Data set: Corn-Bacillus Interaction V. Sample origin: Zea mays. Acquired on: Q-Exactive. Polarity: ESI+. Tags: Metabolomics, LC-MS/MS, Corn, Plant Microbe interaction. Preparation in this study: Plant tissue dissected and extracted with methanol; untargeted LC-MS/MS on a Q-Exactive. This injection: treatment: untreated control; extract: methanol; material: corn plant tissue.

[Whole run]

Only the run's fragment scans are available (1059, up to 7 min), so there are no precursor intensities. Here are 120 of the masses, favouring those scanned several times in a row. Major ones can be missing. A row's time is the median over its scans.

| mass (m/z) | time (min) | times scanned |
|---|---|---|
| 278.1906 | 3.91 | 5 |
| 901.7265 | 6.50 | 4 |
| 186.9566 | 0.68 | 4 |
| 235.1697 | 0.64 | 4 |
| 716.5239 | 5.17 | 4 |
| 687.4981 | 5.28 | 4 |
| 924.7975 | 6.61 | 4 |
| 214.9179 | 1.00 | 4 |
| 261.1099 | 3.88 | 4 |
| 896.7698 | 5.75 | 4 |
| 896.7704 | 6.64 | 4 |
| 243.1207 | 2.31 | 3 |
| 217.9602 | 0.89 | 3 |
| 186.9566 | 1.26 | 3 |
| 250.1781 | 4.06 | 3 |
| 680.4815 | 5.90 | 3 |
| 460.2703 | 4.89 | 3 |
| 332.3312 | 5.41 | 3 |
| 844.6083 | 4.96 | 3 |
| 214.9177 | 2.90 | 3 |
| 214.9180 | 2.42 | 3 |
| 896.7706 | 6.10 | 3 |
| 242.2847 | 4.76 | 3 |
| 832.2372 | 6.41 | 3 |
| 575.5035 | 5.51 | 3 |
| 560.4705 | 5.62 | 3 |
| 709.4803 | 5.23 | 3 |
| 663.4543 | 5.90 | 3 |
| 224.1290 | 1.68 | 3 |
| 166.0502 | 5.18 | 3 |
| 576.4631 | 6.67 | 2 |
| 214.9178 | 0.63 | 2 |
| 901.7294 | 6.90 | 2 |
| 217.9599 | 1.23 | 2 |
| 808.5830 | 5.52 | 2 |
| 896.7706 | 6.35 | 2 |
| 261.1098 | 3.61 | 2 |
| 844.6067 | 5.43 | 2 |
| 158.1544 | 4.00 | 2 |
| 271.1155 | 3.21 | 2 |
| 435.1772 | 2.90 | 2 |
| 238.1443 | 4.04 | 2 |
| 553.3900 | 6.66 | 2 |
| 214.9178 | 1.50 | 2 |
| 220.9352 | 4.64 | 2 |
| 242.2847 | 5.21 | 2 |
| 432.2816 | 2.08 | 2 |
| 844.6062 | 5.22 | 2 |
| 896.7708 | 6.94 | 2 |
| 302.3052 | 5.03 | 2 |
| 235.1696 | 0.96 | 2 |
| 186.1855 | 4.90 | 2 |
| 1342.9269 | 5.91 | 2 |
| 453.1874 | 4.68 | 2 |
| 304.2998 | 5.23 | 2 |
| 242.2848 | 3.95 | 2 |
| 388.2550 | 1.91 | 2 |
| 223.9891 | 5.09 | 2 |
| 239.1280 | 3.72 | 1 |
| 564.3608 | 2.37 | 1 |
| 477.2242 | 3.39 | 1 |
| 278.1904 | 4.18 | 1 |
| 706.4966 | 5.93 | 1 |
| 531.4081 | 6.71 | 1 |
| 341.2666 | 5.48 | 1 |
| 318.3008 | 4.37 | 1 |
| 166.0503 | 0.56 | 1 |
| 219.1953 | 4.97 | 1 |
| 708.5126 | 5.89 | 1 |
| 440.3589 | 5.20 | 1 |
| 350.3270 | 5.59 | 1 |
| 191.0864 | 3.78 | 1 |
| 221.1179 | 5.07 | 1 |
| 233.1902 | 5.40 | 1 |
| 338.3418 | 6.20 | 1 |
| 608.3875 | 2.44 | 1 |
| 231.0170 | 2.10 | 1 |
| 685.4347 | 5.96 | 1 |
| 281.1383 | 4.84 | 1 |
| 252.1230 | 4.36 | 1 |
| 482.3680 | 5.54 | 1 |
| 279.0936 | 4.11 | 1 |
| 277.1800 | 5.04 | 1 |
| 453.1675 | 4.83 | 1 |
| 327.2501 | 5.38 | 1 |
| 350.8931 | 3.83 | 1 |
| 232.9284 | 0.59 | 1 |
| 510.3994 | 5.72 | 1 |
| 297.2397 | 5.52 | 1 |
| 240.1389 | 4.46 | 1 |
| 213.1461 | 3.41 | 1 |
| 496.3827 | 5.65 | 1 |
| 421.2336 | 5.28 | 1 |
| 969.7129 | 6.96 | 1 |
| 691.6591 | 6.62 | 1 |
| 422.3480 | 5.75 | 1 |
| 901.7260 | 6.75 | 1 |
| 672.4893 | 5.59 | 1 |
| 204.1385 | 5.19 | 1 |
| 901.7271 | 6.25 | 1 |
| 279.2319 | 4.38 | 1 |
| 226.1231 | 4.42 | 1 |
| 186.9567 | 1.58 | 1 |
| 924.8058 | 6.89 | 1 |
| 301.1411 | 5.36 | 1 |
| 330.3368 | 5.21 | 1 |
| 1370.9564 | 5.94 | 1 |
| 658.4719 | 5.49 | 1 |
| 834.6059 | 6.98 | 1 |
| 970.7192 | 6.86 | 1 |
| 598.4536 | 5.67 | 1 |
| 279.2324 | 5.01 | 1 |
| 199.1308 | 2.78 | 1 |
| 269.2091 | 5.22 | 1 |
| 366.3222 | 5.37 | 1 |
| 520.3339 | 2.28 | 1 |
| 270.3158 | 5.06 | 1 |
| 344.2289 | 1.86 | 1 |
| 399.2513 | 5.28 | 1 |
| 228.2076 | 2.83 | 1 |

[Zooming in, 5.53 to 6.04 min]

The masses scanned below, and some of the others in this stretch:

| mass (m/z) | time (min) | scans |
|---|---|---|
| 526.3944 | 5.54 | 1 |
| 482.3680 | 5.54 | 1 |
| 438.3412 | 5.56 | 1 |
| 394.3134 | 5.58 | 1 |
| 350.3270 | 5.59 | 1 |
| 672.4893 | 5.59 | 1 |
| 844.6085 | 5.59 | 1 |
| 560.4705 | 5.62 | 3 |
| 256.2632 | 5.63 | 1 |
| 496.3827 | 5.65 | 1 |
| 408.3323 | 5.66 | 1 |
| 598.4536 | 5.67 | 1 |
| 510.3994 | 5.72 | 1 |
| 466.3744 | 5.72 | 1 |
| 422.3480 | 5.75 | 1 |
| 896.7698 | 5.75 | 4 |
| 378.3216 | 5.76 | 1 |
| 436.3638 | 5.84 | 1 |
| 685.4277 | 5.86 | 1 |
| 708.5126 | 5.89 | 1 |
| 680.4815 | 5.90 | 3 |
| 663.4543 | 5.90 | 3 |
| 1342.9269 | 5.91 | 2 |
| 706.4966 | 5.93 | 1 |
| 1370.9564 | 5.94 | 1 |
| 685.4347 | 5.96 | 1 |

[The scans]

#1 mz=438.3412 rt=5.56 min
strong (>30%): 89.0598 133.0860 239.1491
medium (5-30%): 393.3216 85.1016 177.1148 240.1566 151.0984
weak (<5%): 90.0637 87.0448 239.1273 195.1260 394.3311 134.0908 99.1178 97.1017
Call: Best ion formula, uncertain: C22H48NO7+.
Peak formulas, by exact mass: 393.3216: C21H45O6+ (CH3NO lost) | 239.1491: C10H23O6+ (C12H25NO lost) | 133.0860: C6H13O3+ | 89.0598: C4H9O2+ | 85.1016: C6H13+

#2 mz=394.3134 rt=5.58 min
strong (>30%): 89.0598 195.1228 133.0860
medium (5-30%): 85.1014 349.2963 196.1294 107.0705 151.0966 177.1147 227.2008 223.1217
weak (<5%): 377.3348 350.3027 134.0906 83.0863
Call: C20H44NO6+; most likely C20H40O6 as [M+NH4]+. No structure assigned.
Peak formulas, by exact mass: 349.2963: C19H41O5+ (CH3NO lost) | 195.1228: C8H19O5+ (C12H25NO lost) | 151.0966: C6H15O4+ | 133.0860: C6H13O3+ | 107.0705: C4H11O3+ | 89.0598: C4H9O2+ | 85.1014: C6H13+
Candidates for C20H40O6 [M+NH4]+, with the chance of each: CCCCCCCCCCCOCCOCCOCCOCCOC=O (in silico), p=11% | CCCCCCCCC=COCCOCCOCCOCCOCCO (in silico), p=3% | something else, p=86%

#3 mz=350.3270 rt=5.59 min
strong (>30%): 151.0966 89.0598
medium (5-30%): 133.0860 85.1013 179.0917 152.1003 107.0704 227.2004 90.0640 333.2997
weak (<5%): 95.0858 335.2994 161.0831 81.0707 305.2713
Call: [M+NH4]+ of C19H40O4; a weak lead is 2-[2-(2-tridecoxyethoxy)ethoxy]ethanol, CCCCCCCCCCCCCOCCOCCOCCO or something close to it.
Peak formulas, by exact mass: 333.2997: C19H41O4+ (NH3 lost) | 151.0966: C6H15O4+ (C13H29N lost) | 107.0704: C4H11O3+ | 95.0858: C7H11+ | 85.1013: C6H13+

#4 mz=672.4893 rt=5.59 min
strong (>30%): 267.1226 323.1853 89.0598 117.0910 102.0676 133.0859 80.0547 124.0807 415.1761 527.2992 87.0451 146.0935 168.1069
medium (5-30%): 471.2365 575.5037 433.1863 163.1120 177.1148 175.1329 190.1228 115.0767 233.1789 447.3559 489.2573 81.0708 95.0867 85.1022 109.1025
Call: Best ion formula, uncertain: C33H70NO12+.
Peak formulas, by exact mass: 323.1853: C18H27O5+ | 267.1226: C14H19O5+ | 233.1789: C15H23NO+• | 190.1228: C12H16NO+ | 177.1148: C11H15NO+• | 175.1329: C9H19O3+ | 163.1120: C11H15O+ | 133.0859: C6H13O3+ | 117.0910: C6H13O2+ | 89.0598: C4H9O2+ | 87.0451: C4H7O2+ | 85.1022: C6H13+ | 81.0708: C6H9+

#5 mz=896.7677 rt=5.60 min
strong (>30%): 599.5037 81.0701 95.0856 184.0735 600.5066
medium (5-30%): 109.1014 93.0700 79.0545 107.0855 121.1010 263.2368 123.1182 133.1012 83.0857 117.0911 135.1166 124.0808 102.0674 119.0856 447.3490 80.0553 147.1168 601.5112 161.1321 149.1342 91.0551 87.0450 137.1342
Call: [M+NH4]+ of TG 54:6, C57H98O6 (rule-based lipid annotation). Sum composition; the individual chains are not resolved.
Peak formulas, by exact mass: 599.5037: C39H67O4+ | 447.3490: C28H47O4+ | 263.2368: C18H31O+ | 161.1321: C12H17+ | 147.1168: C11H15+ | 135.1166: C10H15+ | 133.1012: C10H13+ | 121.1010: C9H13+ | 119.0856: C9H11+ | 117.0911: C6H13O2+ | 109.1014: C8H13+ | 107.0855: C8H11+ | 95.0856: C7H11+ | 93.0700: C7H9+ | 91.0551: C7H7+ | 87.0450: C4H7O2+ | 83.0857: C6H11+ | 81.0701: C6H9+ | 79.0545: C6H7+

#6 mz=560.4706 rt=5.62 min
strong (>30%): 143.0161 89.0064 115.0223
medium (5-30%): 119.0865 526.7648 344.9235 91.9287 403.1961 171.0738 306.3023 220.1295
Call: Best ion formula, uncertain: C32H66NO4S+. A better scan would help confirm this.
Peak formulas, by exact mass: 143.0161: C6H7O2S+ | 119.0865: C9H11+ | 89.0064: C3H5OS+
Candidates for C32H62O4S [M+NH4]+, with the chance of each: tridecyl 3-(3-oxo-3-tridecoxypropyl)sulfanylpropanoate, CCCCCCCCCCCCCOC(=O)CCSCCC(=O)OCCCCCCCCCCCCC, p=29% | something else, p=71%

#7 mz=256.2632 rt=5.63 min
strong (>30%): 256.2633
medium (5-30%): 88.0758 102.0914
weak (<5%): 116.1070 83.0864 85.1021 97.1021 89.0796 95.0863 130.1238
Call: Tentative: Palmitamide (C16H33NO, [M+H]+), CCCCCCCCCCCCCCCC(N)=O, or a close isomer. Chain isomers are possible.
Peak formulas, by exact mass: 256.2633: C16H34NO+ (precursor) | 116.1070: C6H14NO+ (C10H20 lost) | 102.0914: C5H12NO+ (C11H22 lost) | 97.1021: C7H13+ (C9H21NO lost) | 95.0863: C7H11+ | 88.0758: C4H10NO+ (C12H24 lost) | 85.1021: C6H13+ (C10H21NO lost) | 83.0864: C6H11+ (C10H23NO lost)

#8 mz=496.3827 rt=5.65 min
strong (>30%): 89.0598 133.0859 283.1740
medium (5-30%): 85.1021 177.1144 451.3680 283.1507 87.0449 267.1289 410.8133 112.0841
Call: Best ion formula, uncertain: C25H54NO8+. A better scan would help confirm this.
Peak formulas, by exact mass: 283.1740: C12H27O7+ | 177.1144: C11H15NO+• | 133.0859: C6H13O3+ | 89.0598: C4H9O2+ | 87.0449: C4H7O2+ | 85.1021: C6H13+

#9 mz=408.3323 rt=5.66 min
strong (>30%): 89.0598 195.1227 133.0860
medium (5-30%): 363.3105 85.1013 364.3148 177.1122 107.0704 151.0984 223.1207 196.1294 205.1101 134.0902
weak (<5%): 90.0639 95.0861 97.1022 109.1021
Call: [M+NH4]+ of C21H42O6; a weak lead is 2-[2-[2-(2-dodecoxyethoxy)ethoxy]ethoxy]ethyl formate, CCCCCCCCCCCCOCCOCCOCCOCCOC=O or something close to it. Class: Carboxylic acids and derivatives.
Peak formulas, by exact mass: 363.3105: C20H43O5+ (CH3NO lost) | 195.1227: C8H19O5+ | 107.0704: C4H11O3+ | 85.1013: C6H13+

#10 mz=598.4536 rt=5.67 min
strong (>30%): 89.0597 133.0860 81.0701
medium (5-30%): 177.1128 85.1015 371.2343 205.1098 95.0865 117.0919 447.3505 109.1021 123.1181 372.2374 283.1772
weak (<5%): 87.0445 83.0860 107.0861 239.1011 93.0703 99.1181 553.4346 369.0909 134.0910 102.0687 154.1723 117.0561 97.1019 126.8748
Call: C30H64NO10+; most likely C30H60O10 as [M+NH4]+. No structure assigned.
Peak formulas, by exact mass: 205.1098: C12H15NO2+• | 177.1128: C8H17O4+ | 133.0860: C6H13O3+ | 117.0919: C6H13O2+ | 109.1021: C8H13+ | 107.0861: C8H11+ | 95.0865: C7H11+ | 93.0703: C7H9+ | 89.0597: C4H9O2+ | 87.0445: C4H7O2+ | 85.1015: C6H13+ | 83.0860: C6H11+ | 81.0701: C6H9+
Candidates for C30H60O10 [M+NH4]+, with the chance of each: CCCCCCCCCCCCCC(=O)OCCOCCOCCOCCOCCOCCOCCOCCO, p=22% | something else, p=78%

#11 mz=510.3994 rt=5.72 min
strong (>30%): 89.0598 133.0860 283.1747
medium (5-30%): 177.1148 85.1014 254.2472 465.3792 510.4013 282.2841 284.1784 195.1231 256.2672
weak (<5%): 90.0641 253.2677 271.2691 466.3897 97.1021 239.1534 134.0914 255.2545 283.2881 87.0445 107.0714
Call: C26H56NO8+; most likely C26H52O8 as [M+NH4]+. No structure assigned.
Peak formulas, by exact mass: 510.4013: C26H56NO8+ (precursor) | 465.3792: C25H53O7+ (CH3NO lost) | 283.1747: C12H27O7+ | 254.2472: C16H32NO+ | 195.1231: C8H19O5+ | 177.1148: C11H15NO+• | 133.0860: C6H13O3+ | 97.1021: C7H13+ | 89.0598: C4H9O2+ | 85.1014: C6H13+

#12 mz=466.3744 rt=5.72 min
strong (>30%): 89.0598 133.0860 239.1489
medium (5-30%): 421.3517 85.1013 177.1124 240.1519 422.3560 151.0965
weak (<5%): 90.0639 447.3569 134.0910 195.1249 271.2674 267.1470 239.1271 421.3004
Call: C24H52NO7+; most likely C24H48O7 as [M+NH4]+. No structure assigned. Class: Carboxylic acids and derivatives.
Peak formulas, by exact mass: 421.3517: C23H49O6+ (CH3NO lost) | 239.1489: C10H23O6+ | 151.0965: C6H15O4+ | 85.1013: C6H13+

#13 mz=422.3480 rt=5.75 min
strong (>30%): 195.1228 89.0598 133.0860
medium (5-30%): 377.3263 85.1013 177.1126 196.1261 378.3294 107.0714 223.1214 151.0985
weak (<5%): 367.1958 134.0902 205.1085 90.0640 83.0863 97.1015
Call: C22H48NO6+; most likely C22H44O6 as [M+NH4]+. No structure assigned. Class: Carboxylic acids and derivatives.
Peak formulas, by exact mass: 377.3263: C21H45O5+ (CH3NO lost) | 195.1228: C8H19O5+ | 85.1013: C6H13+
Candidates for C22H44O6 [M+NH4]+, with the chance of each: CCCCCCCCCCCCCOCCOCCOCCOCCOC=O (in silico), p=12% | something else, p=88%

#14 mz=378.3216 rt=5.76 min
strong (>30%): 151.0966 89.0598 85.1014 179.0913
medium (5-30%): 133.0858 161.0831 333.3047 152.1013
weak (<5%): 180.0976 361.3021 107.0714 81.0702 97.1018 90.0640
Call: C20H44NO5+; most likely C20H40O5 as [M+NH4]+. No structure assigned.
Peak formulas, by exact mass: 179.0913: C7H15O5+ (C13H29N lost) | 151.0966: C6H15O4+ | 85.1014: C6H13+
Candidates for C20H40O5 [M+NH4]+, with the chance of each: CCCCCCCCCCCCCOCCOCCOCCOC=O (in silico), p=18% | something else, p=82%

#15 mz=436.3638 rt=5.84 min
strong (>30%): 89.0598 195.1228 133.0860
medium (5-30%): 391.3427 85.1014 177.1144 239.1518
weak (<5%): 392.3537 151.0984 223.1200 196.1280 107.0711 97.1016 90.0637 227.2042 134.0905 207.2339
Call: C23H50NO6+; most likely C23H46O6 as [M+NH4]+. No structure assigned. Class: Carboxylic acids and derivatives.
Peak formulas, by exact mass: 391.3427: C22H47O5+ (CH3NO lost) | 195.1228: C8H19O5+ | 85.1014: C6H13+
Candidates for C23H46O6 [M+NH4]+, with the chance of each: CCCCCCCCCCCCCCOCCOCCOCCOCCOC=O (in silico), p=14% | something else, p=86%

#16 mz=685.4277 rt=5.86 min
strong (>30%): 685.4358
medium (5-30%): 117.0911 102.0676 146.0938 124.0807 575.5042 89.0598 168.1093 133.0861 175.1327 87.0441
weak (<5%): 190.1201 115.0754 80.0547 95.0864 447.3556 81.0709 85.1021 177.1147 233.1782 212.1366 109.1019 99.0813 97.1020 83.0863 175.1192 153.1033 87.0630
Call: Unassigned.

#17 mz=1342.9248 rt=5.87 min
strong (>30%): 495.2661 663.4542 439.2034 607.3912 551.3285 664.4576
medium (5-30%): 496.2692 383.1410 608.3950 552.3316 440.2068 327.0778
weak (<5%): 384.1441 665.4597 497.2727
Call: Best ion formula, uncertain: C84H130NO8P2+. Another ion of the same compound would help confirm this. Some main peaks are unassigned, so the spectrum may be mixed.

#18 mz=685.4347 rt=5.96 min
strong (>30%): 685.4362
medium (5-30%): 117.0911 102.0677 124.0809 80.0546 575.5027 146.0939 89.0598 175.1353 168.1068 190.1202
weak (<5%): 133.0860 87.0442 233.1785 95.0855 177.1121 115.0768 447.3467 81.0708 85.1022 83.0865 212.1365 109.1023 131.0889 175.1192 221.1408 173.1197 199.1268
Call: Composition C42H63NaO4P+; not identified further. Another ion of the same compound would help confirm this.

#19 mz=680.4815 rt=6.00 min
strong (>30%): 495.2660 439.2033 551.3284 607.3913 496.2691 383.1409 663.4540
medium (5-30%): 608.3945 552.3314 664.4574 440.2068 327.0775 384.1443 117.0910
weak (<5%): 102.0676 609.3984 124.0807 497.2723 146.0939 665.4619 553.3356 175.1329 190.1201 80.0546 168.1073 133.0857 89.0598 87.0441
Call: [M+NH4]+ of C42H63O4P, probably Tris(2,4-di-tert-butylphenyl)phosphate, CC(C)(C)c1ccc(OP(=O)(Oc2ccc(C(C)(C)C)cc2C(C)(C)C)Oc2ccc(C(C)(C)C)cc2C(C)(C)C)c(C(C)(C)C)c1.
Peak formulas, by exact mass: 663.4540: C42H64O4P+ (NH3 lost) | 607.3913: C38H56O4P+ (C4H11N lost) | 551.3284: C34H48O4P+ (C8H19N lost) | 495.2660: C30H40O4P+ (C12H27N lost) | 439.2033: C26H32O4P+ | 383.1409: C22H24O4P+ | 327.0775: C18H16O4P+
Candidates for C42H63O4P [M+NH4]+, with the chance of each: Tris(2,4-di-tert-butylphenyl)phosphate, CC(C)(C)c1ccc(OP(=O)(Oc2ccc(C(C)(C)C)cc2C(C)(C)C)Oc2ccc(C(C)(C)C)cc2C(C)(C)C)c(C(C)(C)C)c1, p=84% | something else, p=16%

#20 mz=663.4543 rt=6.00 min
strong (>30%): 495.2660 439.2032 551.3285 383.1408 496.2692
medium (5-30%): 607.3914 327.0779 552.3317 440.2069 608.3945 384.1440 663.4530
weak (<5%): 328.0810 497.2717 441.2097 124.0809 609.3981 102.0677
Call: Comes out with scan 19, and the two masses fit one molecule, C42H63O4P, as [M+NH4]+ there and [M+H]+ here. Tris(2,4-di-tert-butylphenyl)phosphate, C42H63O4P, [M+H]+, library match (level 2). SMILES CC(C)(C)c1ccc(OP(=O)(Oc2ccc(C(C)(C)C)cc2C(C)(C)C)Oc2ccc(C(C)(C)C)cc2C(C)(C)C)c(C(C)(C)C)c1.
Peak formulas, by exact mass: 663.4530: C42H64O4P+ (precursor) | 607.3914: C38H56O4P+ (C4H8 lost) | 551.3285: C34H48O4P+ (C8H16 lost) | 495.2660: C30H40O4P+ (C12H24 lost) | 439.2032: C26H32O4P+ | 383.1408: C22H24O4P+ | 327.0779: C18H16O4P+

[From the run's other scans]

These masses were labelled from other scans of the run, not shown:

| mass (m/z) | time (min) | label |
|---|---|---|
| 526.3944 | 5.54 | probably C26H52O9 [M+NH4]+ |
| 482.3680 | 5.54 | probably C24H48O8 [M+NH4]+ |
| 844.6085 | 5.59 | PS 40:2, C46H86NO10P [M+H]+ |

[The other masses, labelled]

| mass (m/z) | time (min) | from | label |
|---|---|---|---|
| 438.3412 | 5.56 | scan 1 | tentatively C22H48NO7+ |
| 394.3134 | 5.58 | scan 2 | probably C20H40O6 [M+NH4]+ |
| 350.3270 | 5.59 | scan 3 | tentatively 2-[2-(2-tridecoxyethoxy)ethoxy]ethanol or an isomer, C19H40O4 [M+NH4]+, usually a lab contaminant |
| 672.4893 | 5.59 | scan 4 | tentatively C33H70NO12+ |
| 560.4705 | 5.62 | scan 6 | tentatively C32H66NO4S+ |
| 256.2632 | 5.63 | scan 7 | tentatively Palmitamide or an isomer, C16H33NO [M+H]+, usually a lab contaminant |
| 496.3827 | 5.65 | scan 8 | tentatively C25H54NO8+ |
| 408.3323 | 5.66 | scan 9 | tentatively 2-[2-[2-(2-dodecoxyethoxy)ethoxy]ethoxy]ethyl formate or an isomer, C21H42O6 [M+NH4]+, usually a lab contaminant |
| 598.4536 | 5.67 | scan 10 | probably C30H60O10 [M+NH4]+ |
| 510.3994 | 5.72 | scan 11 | probably C26H52O8 [M+NH4]+ |
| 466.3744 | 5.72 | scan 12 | probably C24H48O7 [M+NH4]+ |
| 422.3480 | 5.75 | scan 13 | probably C22H44O6 [M+NH4]+ |
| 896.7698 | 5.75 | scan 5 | TG 54:6, C57H98O6 [M+NH4]+ |
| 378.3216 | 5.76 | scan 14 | probably C20H40O5 [M+NH4]+ |
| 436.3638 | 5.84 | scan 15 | probably C23H46O6 [M+NH4]+ |
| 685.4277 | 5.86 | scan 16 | not assigned |
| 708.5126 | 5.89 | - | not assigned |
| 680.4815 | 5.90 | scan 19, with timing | probably [M+NH4]+ of the molecule that gives 663.4543 (putatively Tris(2,4-di-tert-butylphenyl)phosphate), usually a lab contaminant |
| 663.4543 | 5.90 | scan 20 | putatively Tris(2,4-di-tert-butylphenyl)phosphate, C42H63O4P [M+H]+, usually a lab contaminant |
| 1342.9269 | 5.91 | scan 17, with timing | probably [2M+NH4]+ of the molecule that gives 663.4543 (putatively Tris(2,4-di-tert-butylphenyl)phosphate), usually a lab contaminant |
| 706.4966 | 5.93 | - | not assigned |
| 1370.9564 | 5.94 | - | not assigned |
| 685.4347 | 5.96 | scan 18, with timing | probably [M+Na]+ of the molecule that gives 663.4543 (putatively Tris(2,4-di-tert-butylphenyl)phosphate), usually a lab contaminant |

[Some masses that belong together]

- At 5.90 min, 4 masses probably come from one molecule, putatively Tris(2,4-di-tert-butylphenyl)phosphate (C42H63O4P), usually a lab contaminant: 663.4543 [M+H]+, 685.4347 [M+Na]+, 680.4815 [M+NH4]+ and 1342.9269 [2M+NH4]+.